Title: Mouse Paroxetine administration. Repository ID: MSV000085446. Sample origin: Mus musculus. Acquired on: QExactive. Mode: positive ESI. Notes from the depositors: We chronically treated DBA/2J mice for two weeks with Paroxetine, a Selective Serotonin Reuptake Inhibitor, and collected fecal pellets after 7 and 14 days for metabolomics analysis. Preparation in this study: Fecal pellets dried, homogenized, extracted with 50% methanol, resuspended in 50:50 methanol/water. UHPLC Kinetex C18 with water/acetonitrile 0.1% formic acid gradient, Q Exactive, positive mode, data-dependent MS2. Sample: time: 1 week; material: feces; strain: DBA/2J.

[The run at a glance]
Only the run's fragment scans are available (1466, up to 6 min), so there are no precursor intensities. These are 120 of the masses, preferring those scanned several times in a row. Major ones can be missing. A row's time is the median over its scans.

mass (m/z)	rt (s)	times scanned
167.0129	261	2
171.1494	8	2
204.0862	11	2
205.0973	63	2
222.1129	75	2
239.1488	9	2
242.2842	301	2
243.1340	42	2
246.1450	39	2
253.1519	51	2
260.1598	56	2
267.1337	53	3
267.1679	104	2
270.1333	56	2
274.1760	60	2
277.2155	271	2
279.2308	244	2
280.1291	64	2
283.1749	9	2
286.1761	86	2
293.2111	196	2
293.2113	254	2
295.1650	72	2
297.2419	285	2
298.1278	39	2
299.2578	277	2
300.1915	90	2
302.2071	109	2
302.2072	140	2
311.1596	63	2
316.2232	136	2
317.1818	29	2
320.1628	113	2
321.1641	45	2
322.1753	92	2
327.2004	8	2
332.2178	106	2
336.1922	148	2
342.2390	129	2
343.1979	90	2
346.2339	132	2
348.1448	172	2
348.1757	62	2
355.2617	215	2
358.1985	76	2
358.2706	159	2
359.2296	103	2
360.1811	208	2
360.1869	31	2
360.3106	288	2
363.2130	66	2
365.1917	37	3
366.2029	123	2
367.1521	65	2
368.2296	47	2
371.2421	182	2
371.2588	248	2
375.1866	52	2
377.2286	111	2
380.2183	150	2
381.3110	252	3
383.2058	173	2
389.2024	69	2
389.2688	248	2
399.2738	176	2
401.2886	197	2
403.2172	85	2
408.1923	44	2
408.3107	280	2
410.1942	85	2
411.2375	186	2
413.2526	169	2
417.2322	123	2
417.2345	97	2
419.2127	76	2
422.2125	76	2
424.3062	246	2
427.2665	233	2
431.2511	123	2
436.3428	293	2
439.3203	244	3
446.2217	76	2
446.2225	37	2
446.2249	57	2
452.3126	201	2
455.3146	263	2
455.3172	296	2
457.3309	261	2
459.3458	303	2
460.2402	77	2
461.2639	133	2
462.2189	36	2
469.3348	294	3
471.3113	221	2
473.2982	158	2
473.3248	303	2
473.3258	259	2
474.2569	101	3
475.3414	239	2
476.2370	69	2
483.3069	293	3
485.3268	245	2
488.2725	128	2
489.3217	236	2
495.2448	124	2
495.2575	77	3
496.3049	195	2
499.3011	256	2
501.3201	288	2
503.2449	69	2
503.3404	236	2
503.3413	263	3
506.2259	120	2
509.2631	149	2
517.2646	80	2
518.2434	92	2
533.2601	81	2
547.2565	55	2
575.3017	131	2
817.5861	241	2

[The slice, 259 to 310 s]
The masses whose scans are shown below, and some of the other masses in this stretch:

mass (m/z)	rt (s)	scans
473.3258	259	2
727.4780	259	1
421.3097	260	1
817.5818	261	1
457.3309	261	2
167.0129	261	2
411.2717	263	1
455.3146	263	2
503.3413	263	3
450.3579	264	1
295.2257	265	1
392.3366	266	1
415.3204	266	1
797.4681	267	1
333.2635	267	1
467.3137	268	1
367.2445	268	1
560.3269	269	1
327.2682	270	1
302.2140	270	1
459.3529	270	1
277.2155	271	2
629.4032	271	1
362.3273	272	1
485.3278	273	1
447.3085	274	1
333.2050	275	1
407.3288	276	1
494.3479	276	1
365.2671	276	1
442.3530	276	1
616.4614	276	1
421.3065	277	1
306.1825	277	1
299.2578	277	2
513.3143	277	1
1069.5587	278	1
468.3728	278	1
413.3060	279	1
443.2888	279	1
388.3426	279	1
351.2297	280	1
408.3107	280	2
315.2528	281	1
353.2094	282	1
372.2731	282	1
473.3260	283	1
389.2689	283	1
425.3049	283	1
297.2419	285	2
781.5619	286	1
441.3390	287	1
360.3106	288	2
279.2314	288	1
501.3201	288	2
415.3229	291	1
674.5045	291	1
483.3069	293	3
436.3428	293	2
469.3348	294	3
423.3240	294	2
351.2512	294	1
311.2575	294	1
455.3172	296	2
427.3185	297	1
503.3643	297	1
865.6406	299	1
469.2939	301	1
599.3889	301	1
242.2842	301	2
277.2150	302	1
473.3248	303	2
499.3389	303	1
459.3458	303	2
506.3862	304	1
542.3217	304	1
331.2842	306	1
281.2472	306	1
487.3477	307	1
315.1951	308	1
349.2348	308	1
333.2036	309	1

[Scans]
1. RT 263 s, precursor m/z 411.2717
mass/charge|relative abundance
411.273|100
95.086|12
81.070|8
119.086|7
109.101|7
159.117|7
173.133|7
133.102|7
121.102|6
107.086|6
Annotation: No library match. Formula: undetermined. Low-mass fragments fit 173.133 C13H17+, 159.117 C12H15+, 133.102 C10H13+, 121.102 C9H13+, 119.086 C9H11+, 109.101 C8H13+, 107.086 C8H11+, 95.086 C7H11+, 81.070 C6H9+.

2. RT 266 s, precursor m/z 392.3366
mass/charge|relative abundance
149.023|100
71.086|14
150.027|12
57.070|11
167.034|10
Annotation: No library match. Formula: undetermined. Low-mass fragments fit 71.086 C5H11+, 57.070 C4H9+.

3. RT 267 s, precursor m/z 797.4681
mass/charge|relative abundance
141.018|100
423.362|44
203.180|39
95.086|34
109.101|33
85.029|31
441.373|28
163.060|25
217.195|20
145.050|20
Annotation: [M+H]+ of C42H68O14; a weak lead is Soyasaponin III, CC1(C)CC(O)C2(C)CCC3(C)C(=CCC4C5(C)CCC(OC6OC(C(=O)O)C(O)C(O)C6OC6OC(CO)C(O)C(O)C6O)C(C)(CO)C5CCC43C)C2C1 or something close to it. Estimated probability 0.52.
Chance of each structure for C42H68O14 [M+H]+:
  Soyasaponin III, CC1(C)CC(O)C2(C)CCC3(C)C(=CCC4C5(C)CCC(OC6OC(C(=O)O)C(O)C(O)C6OC6OC(CO)C(O)C(O)C6O)C(C)(CO)C5CCC43C)C2C1 (0.29)
  other (0.71)
Fragment ions:
  85.029 C4H5O2+
  95.086 C7H11+
  109.101 C8H13+
  141.018 C6H5O4+
  145.050 C6H9O4+
  163.060 C6H11O5+
  203.180 C15H23+
  217.195 C16H25+
  423.362 C30H47O+
  441.373 C30H49O2+

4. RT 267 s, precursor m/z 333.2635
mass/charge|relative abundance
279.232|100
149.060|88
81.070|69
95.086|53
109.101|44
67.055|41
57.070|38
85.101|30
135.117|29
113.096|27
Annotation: [M+H]+ of C18H36O5; a weak lead is 9,10,11-trihydroxyoctadecanoic acid, CCCCCCCC(O)C(O)C(O)CCCCCCCC(=O)O or something close to it. Estimated probability 0.67. Class: Fatty Acyls.
Chance of each structure for C18H36O5 [M+H]+:
  9,10,11-trihydroxyoctadecanoic acid, CCCCCCCC(O)C(O)C(O)CCCCCCCC(=O)O (0.08)
  Isophloionolic acid, O=C(O)CCCCCCCC(O)C(O)CCCCCCCCO (0.05)
  9,10,12-trihydroxyoctadecanoic acid, CCCCCCC(O)CC(O)C(O)CCCCCCCC(=O)O (0.03)
  other (0.84)
Fragment ions:
  57.070 C4H9+
  67.055 C5H7+
  81.070 C6H9+
  85.101 C6H13+
  95.086 C7H11+
  109.101 C8H13+
  113.096 C7H13O+
  135.117 C10H15+
  279.232 C18H31O2+ (loss of 3 H2O)

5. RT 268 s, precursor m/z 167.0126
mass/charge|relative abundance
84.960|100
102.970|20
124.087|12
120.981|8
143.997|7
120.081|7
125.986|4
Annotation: Reads as calcium adduct ion (CaC5H7N2O2+). Estimated probability 0.86.

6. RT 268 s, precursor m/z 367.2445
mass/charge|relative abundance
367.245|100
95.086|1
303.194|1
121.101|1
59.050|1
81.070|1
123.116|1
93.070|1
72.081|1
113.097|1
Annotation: Ion formula probably C19H36NaO5+. This ion alone may not settle the call. Estimated probability 0.60.
Fragment ions:
  59.050 C3H7O+
  81.070 C6H9+
  93.070 C7H9+
  95.086 C7H11+
  113.097 C7H13O+
  121.101 C9H13+
  123.116 C9H15+
  367.245 precursor

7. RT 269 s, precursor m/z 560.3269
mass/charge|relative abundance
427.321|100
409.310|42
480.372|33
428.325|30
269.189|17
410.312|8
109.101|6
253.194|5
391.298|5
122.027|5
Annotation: Ion formula probably C28H50NO8S+.

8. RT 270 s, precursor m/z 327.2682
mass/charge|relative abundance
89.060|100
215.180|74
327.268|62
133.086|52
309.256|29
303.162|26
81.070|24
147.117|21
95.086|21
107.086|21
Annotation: Ion formula probably C23H35O+. Estimated probability 0.78.
Chance of each structure:
  CC(CC=O)C1CCC2C3CCC4CC(O)CCC4(C)C3CC(O)C12C as [M+H-2H2O]+ (in silico) (0.06)
  C=C=CC(O)C1CCC2C3CCC4CC(O)CCC4(C)C3CCC12C as [M+H-H2O]+ (0.04)
  C=C1C=CCC23CCC4C(CCC5CC(O)CCC54C)C2CCC13 as [M+H]+ (0.04)
  other (0.86)
Fragment ions:
  81.070 C6H9+
  95.086 C7H11+
  107.086 C8H11+
  147.117 C11H15+ (loss of C12H20O)
  215.180 C16H23+ (loss of C7H12O)
  309.256 C23H33+ (loss of H2O)
  327.268 precursor

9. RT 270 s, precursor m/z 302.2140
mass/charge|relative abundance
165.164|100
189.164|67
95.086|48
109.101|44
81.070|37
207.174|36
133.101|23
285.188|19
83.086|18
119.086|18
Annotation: Ion formula probably C16H32NO2S+. Estimated probability 0.81.
Fragment ions:
  81.070 C6H9+
  83.086 C6H11+
  95.086 C7H11+
  109.101 C8H13+ (loss of C8H19NO2S)
  119.086 C9H11+
  133.101 C10H13+
  165.164 C12H21+ (loss of C4H11NO2S)
  189.164 C14H21+
  207.174 C14H23O+
  285.188 C16H29O2S+ (loss of NH3)

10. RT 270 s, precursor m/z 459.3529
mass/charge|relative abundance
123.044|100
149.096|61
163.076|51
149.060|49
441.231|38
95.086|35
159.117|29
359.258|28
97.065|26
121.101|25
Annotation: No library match. Formula: undetermined. Low-mass fragments fit 159.117 C12H15+, 149.096 C10H13O+, 121.101 C9H13+, 97.065 C6H9O+, 95.086 C7H11+.

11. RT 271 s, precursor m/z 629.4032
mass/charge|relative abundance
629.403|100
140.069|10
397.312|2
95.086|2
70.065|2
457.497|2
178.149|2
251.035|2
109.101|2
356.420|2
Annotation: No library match. Formula: undetermined. Low-mass fragments fit 109.101 C8H13+, 95.086 C7H11+, 70.065 C4H8N+. Commonly read as 70.065 (proline immonium), though other structures fit.

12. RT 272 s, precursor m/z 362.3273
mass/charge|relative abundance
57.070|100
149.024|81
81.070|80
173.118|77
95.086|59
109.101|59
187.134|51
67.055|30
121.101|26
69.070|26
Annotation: Ion C20H44NO4+, likely [M+NH4]+ of C20H40O4; structure open. A better scan would help confirm this. Estimated probability 0.82.
Fragment ions:
  57.070 C4H9+
  67.055 C5H7+
  69.070 C5H9+
  81.070 C6H9+
  95.086 C7H11+
  109.101 C8H13+
  121.101 C9H13+
  173.118 C9H17O3+
  187.134 C10H19O3+

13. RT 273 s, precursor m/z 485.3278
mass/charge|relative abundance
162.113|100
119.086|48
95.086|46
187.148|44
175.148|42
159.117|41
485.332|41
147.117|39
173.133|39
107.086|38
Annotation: Composition C30H45O5+; not identified further. Estimated probability 1.00.
Fragment ions:
  95.086 C7H11+
  107.086 C8H11+
  119.086 C9H11+
  147.117 C11H15+
  159.117 C12H15+
  173.133 C13H17+
  175.148 C13H19+
  187.148 C14H19+
  485.332 precursor

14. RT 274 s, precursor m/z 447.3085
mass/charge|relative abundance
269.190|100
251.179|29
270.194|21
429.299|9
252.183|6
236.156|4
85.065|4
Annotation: Composition C25H44NaO5+; not identified further. This ion alone may not settle the call.

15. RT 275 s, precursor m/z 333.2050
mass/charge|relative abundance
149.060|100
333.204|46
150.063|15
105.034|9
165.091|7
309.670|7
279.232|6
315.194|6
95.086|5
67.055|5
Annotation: Ion formula probably C18H30NaO4+. This ion alone may not settle the call. Estimated probability 0.60.
Fragment ions:
  67.055 C5H7+
  95.086 C7H11+
  105.034 C7H5O+
  149.060 C9H9O2+
  165.091 C10H13O2+ (loss of C8H17NaO2)
  315.194 C18H28NaO3+ (loss of H2O)
  333.204 precursor

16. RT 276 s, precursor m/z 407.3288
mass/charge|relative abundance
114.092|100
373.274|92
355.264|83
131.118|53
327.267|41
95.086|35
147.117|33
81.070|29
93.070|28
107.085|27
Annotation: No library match. Formula candidates: C24H43N2O3+ 0.64. If right, neutral C24H42N2O3, [M+H]+. If C24H43N2O3+: assigned product ions: 327.267 C23H35O+, 147.117 C11H15+, 131.118 C6H15N2O+, 114.092 C6H12NO+, 107.085 C8H11+, 95.086 C7H11+, 93.070 C7H9+, 81.070 C6H9+.

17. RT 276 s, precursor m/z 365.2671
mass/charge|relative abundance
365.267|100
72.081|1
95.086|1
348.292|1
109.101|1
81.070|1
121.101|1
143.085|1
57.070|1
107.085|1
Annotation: Ion C20H38NaO4+, likely [M+Na]+ of C20H38O4; structure open. This ion alone may not settle the call. Estimated probability 0.80.
Fragment ions:
  57.070 C4H9+
  81.070 C6H9+
  95.086 C7H11+
  107.085 C8H11+
  109.101 C8H13+
  121.101 C9H13+
  143.085 C11H11+
  365.267 precursor

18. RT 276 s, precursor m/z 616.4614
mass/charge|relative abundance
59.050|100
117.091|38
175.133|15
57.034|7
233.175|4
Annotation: [M+NH4]+ of C30H62O11, probably PPG (10), CC(O)COC(C)COC(C)COC(C)COC(C)COC(C)COC(C)COC(C)COC(C)COC(C)CO. Estimated probability 0.81. Class: Organooxygen compounds.
Chance of each structure for C30H62O11 [M+NH4]+:
  PPG (10), CC(O)COC(C)COC(C)COC(C)COC(C)COC(C)COC(C)COC(C)COC(C)COC(C)CO (0.81)
  CC(O)COC(C)COC(C)COC(C)COC(C)COCC(C)OCC(C)OCC(C)OCC(C)OCC(C)O (0.06)
  other (0.13)
Fragment ions:
  57.034 C3H5O+
  59.050 C3H7O+
  117.091 C6H13O2+
  175.133 C9H19O3+
  233.175 C12H25O4+

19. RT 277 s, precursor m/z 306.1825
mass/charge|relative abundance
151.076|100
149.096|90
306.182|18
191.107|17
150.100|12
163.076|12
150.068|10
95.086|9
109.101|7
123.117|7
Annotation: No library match. Formula candidates: C16H24N3O3+ 0.56. If right, neutral C16H23N3O3, [M+H]+. If C16H24N3O3+: fragment formulas: 191.107 C12H15O2+, 163.076 C10H11O2+, 151.076 C9H11O2+, 149.096 C10H13O+, 123.117 C9H15+, 109.101 C8H13+, 95.086 C7H11+.

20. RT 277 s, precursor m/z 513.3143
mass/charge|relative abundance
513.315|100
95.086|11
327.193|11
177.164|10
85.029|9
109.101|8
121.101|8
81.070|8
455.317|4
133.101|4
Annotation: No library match. Formula: undetermined. Low-mass fragments fit 133.101 C10H13+, 121.101 C9H13+, 109.101 C8H13+, 95.086 C7H11+, 85.029 C4H5O2+, 81.070 C6H9+.

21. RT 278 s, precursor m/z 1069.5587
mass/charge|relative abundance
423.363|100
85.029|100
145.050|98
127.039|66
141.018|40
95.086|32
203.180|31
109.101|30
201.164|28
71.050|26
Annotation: Likely Soyasaponin bg, CC1=C(O)C(=O)CC(OC2CC(C)(C)CC3C4=CCC5C6(C)CCC(OC7OC(C(=O)O)C(O)C(O)C7OC7OC(CO)C(O)C(O)C7OC7OC(C)C(O)C(O)C7O)C(C)(CO)C6CCC5(C)C4(C)CCC23C)O1 or a close isomer (C54H84O21, [M+H]+). Estimated probability 0.89.
Chance of each structure:
  Soyasaponin bg, CC1=C(O)C(=O)CC(OC2CC(C)(C)CC3C4=CCC5C6(C)CCC(OC7OC(C(=O)O)C(O)C(O)C7OC7OC(CO)C(O)C(O)C7OC7OC(C)C(O)C(O)C7O)C(C)(CO)C6CCC5(C)C4(C)CCC23C)O1 as [M+H]+ (0.21)
  Primulic acid, CC1OC(OC2C(OC3CCC4(C)C(CCC5(C)C4CC=C4C6CC(C)(C)CCC6(CO)C(O)CC45C)C3(C)C)OC(C(=O)O)C(OC3OC(COC4OC(CO)C(O)C(O)C4O)C(O)C(O)C3O)C2O)C(O)C(O)C1O as [M+H-2H2O]+ (0.03)
  other (0.76)
Fragment ions:
  71.050 C4H7O+
  85.029 C4H5O2+
  95.086 C7H11+
  109.101 C8H13+
  127.039 C6H7O3+
  141.018 C6H5O4+
  145.050 C6H9O4+
  201.164 C15H21+
  203.180 C15H23+
  423.363 C30H47O+

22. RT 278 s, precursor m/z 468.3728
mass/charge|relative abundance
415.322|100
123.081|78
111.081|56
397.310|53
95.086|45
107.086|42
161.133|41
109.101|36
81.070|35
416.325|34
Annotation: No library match. Formula: undetermined. Low-mass fragments fit 161.133 C12H17+, 123.081 C8H11O+, 111.081 C7H11O+, 109.101 C8H13+, 107.086 C8H11+, 95.086 C7H11+, 81.070 C6H9+.

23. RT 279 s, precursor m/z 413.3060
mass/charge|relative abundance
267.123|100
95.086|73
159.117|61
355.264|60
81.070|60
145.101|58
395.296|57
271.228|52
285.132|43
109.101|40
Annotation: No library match. Formula: undetermined. Precursor loses H2O to 395.296. Low-mass fragments fit 159.117 C12H15+, 145.101 C11H13+, 109.101 C8H13+, 95.086 C7H11+, 81.070 C6H9+.

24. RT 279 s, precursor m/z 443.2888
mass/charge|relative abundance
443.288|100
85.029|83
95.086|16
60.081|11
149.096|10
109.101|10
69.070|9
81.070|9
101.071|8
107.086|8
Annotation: Ion C24H40N2NaO4+, likely [M+Na]+ of C24H40N2O4; structure open. This ion alone may not settle the call. Estimated probability 0.75.
Fragment ions:
  60.081 C3H10N+
  69.070 C5H9+
  81.070 C6H9+
  85.029 C4H5O2+
  95.086 C7H11+
  101.071 C4H9N2O+
  107.086 C8H11+
  109.101 C8H13+
  149.096 C10H13O+
  443.288 precursor

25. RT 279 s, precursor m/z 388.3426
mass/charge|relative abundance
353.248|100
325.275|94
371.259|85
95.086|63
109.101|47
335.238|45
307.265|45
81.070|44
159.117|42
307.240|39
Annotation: Composition C22H46NO4+; not identified further. Estimated probability 0.91.
Fragment ions:
  81.070 C6H9+
  95.086 C7H11+
  109.101 C8H13+
  159.117 C12H15+
  307.265 C20H35O2+
  325.275 C20H37O3+

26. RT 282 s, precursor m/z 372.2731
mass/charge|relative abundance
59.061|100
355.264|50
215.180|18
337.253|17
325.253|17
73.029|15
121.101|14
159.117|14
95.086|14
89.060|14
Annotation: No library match. Formula: undetermined. Low-mass fragments fit 159.117 C12H15+, 121.101 C9H13+, 95.086 C7H11+, 89.060 C4H9O2+, 73.029 C3H5O2+, 59.061 C2H7N2+.

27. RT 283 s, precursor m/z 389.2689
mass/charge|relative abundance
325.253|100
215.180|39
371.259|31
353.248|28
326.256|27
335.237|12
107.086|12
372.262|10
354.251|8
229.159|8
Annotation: [M+H]+ of C24H36O4; a weak lead is 3,12-Diketocholanic acid, CC(CCC(=O)O)C1CCC2C3CCC4CC(=O)CCC4(C)C3CC(=O)C12C or something close to it. Estimated probability 0.52.
Chance of each structure for C24H36O4 [M+H]+:
  3,12-Diketocholanic acid, CC(CCC(=O)O)C1CCC2C3CCC4CC(=O)CCC4(C)C3CC(=O)C12C (0.40)
  7,12-Dioxo-5beta-cholan-24-oic acid, CC(CCC(=O)O)C1CCC2C3C(=O)CC4CCCCC4(C)C3CC(=O)C12C (0.04)
  other (0.56)
Fragment ions:
  107.086 C8H11+
  215.180 C16H23+ (loss of C8H14O4)
  229.159 C16H21O+ (loss of C8H16O3)
  325.253 C23H33O+ (loss of CH2O2 + H2O)
  335.237 C24H31O+ (loss of 3 H2O)
  353.248 C24H33O2+ (loss of 2 H2O)
  371.259 C24H35O3+ (loss of H2O)

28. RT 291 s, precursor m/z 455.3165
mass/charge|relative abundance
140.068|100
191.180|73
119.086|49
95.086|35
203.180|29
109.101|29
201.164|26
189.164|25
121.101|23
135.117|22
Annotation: Ion formula probably C29H43O4+. A better scan would help confirm this. Estimated probability 0.83.
Fragment ions:
  95.086 C7H11+
  109.101 C8H13+
  119.086 C9H11+
  121.101 C9H13+
  135.117 C10H15+
  189.164 C14H21+
  191.180 C14H23+
  201.164 C15H21+
  203.180 C15H23+

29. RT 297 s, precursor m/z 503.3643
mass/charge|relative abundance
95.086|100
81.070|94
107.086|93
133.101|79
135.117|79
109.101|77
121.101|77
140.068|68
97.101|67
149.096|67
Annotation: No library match. Formula candidates: C33H47N2O2+ 0.20. Low-mass fragments fit 149.096 C10H13O+, 135.117 C10H15+, 133.101 C10H13+, 121.101 C9H13+, 109.101 C8H13+, 107.086 C8H11+, 97.101 C7H13+, 95.086 C7H11+, 81.070 C6H9+.

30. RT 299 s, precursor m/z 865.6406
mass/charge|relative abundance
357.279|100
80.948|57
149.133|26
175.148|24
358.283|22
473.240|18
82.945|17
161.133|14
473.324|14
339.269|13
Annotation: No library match. Formula: undetermined. Low-mass fragments fit 161.133 C12H17+, 149.133 C11H17+.

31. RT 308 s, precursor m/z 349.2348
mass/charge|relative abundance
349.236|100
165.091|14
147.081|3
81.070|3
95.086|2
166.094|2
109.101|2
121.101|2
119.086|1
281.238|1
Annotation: Ion C19H34NaO4+, likely [M+Na]+ of C19H34O4; structure open. This ion alone may not settle the call. Estimated probability 0.75.
Fragment ions:
  81.070 C6H9+
  95.086 C7H11+
  109.101 C8H13+
  119.086 C9H11+
  121.101 C9H13+
  147.081 C10H11O+
  165.091 C10H13O2+
  349.236 precursor

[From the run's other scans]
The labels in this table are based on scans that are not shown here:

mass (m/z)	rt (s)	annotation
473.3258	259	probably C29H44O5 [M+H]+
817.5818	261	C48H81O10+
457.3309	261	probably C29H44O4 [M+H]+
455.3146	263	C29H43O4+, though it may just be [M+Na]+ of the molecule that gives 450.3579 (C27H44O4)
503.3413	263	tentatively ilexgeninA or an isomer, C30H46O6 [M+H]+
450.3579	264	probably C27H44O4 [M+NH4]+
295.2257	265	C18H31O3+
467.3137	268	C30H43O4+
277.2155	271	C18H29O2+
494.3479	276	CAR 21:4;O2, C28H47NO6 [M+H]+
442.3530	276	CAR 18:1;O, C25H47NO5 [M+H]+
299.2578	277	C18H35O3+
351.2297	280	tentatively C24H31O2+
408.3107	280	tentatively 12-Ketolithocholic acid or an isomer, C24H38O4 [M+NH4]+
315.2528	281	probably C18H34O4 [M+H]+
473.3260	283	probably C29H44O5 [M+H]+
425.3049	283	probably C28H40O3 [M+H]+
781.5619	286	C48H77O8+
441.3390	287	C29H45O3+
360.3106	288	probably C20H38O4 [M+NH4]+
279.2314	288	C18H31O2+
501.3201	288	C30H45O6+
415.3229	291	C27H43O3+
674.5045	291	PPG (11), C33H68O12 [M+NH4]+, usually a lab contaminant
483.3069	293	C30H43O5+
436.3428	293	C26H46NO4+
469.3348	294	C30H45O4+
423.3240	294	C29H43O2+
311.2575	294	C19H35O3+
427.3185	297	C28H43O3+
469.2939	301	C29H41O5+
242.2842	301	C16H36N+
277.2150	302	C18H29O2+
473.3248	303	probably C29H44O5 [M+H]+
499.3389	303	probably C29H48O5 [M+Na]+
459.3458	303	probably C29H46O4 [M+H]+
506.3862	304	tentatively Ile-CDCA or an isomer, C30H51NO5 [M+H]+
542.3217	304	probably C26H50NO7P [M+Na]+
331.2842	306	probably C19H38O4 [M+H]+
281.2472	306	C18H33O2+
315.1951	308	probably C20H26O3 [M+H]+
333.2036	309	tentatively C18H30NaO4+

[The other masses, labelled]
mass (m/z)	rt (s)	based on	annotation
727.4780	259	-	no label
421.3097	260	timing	probably [M+H-2H2O]+ of the molecule that gives 457.3309 (C29H44O4)
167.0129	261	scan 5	probably a calcium adduct ion
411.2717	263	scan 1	no label
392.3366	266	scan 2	no label
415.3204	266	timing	probably [M+H-H2O]+ of the molecule that gives 450.3579 (C27H44O4)
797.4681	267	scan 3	tentatively Soyasaponin III or an isomer, C42H68O14 [M+H]+
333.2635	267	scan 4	tentatively 9,10,11-trihydroxyoctadecanoic acid or an isomer, C18H36O5 [M+H]+
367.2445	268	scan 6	tentatively C19H36NaO5+
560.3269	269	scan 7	tentatively C28H50NO8S+
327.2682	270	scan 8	tentatively C23H35O+
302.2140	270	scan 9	tentatively C16H32NO2S+
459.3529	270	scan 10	no label
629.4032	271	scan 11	no label
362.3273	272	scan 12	probably C20H40O4 [M+NH4]+
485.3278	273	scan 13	C30H45O5+
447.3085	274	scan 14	probably C25H44NaO5+
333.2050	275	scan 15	tentatively C18H30NaO4+
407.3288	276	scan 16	no label
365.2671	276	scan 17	probably C20H38O4 [M+Na]+
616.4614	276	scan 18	likely PPG (10), C30H62O11 [M+NH4]+, usually a lab contaminant
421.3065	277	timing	probably [M+H]+ of the molecule that gives 443.2888 (C24H40N2O4)
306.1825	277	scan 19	no label
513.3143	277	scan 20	no label
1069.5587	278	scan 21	likely Soyasaponin bg or an isomer, C54H84O21 [M+H]+
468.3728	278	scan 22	no label
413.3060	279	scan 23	no label
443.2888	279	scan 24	probably C24H40N2O4 [M+Na]+
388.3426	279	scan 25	C22H46NO4+
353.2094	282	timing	probably [M+K]+ of the molecule that gives 315.2528 (C18H34O4)
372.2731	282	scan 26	no label
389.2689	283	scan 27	tentatively 3,12-Diketocholanic acid or an isomer, C24H36O4 [M+H]+
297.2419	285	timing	probably [M+H-H2O]+ of the molecule that gives 315.2528 (C18H34O4)
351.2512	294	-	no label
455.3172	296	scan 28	tentatively C29H43O4+
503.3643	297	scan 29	no label
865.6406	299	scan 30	no label
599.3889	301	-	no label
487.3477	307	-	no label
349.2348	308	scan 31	probably C19H34O4 [M+Na]+

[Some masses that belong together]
- At 261 s, 2 masses probably come from one molecule, C29H44O4: 457.3309 [M+H]+ and 421.3097 [M+H-2H2O]+.
- At 264 s, 2 masses probably come from one molecule, C27H44O4: 450.3579 [M+NH4]+ and 415.3204 [M+H-H2O]+.
- At 279 s, 2 masses probably come from one molecule, C24H40N2O4: 443.2888 [M+Na]+ and 421.3065 [M+H]+.
- At 281 s, 3 masses probably come from one molecule, C18H34O4: 315.2528 [M+H]+, 353.2094 [M+K]+ and 297.2419 [M+H-H2O]+.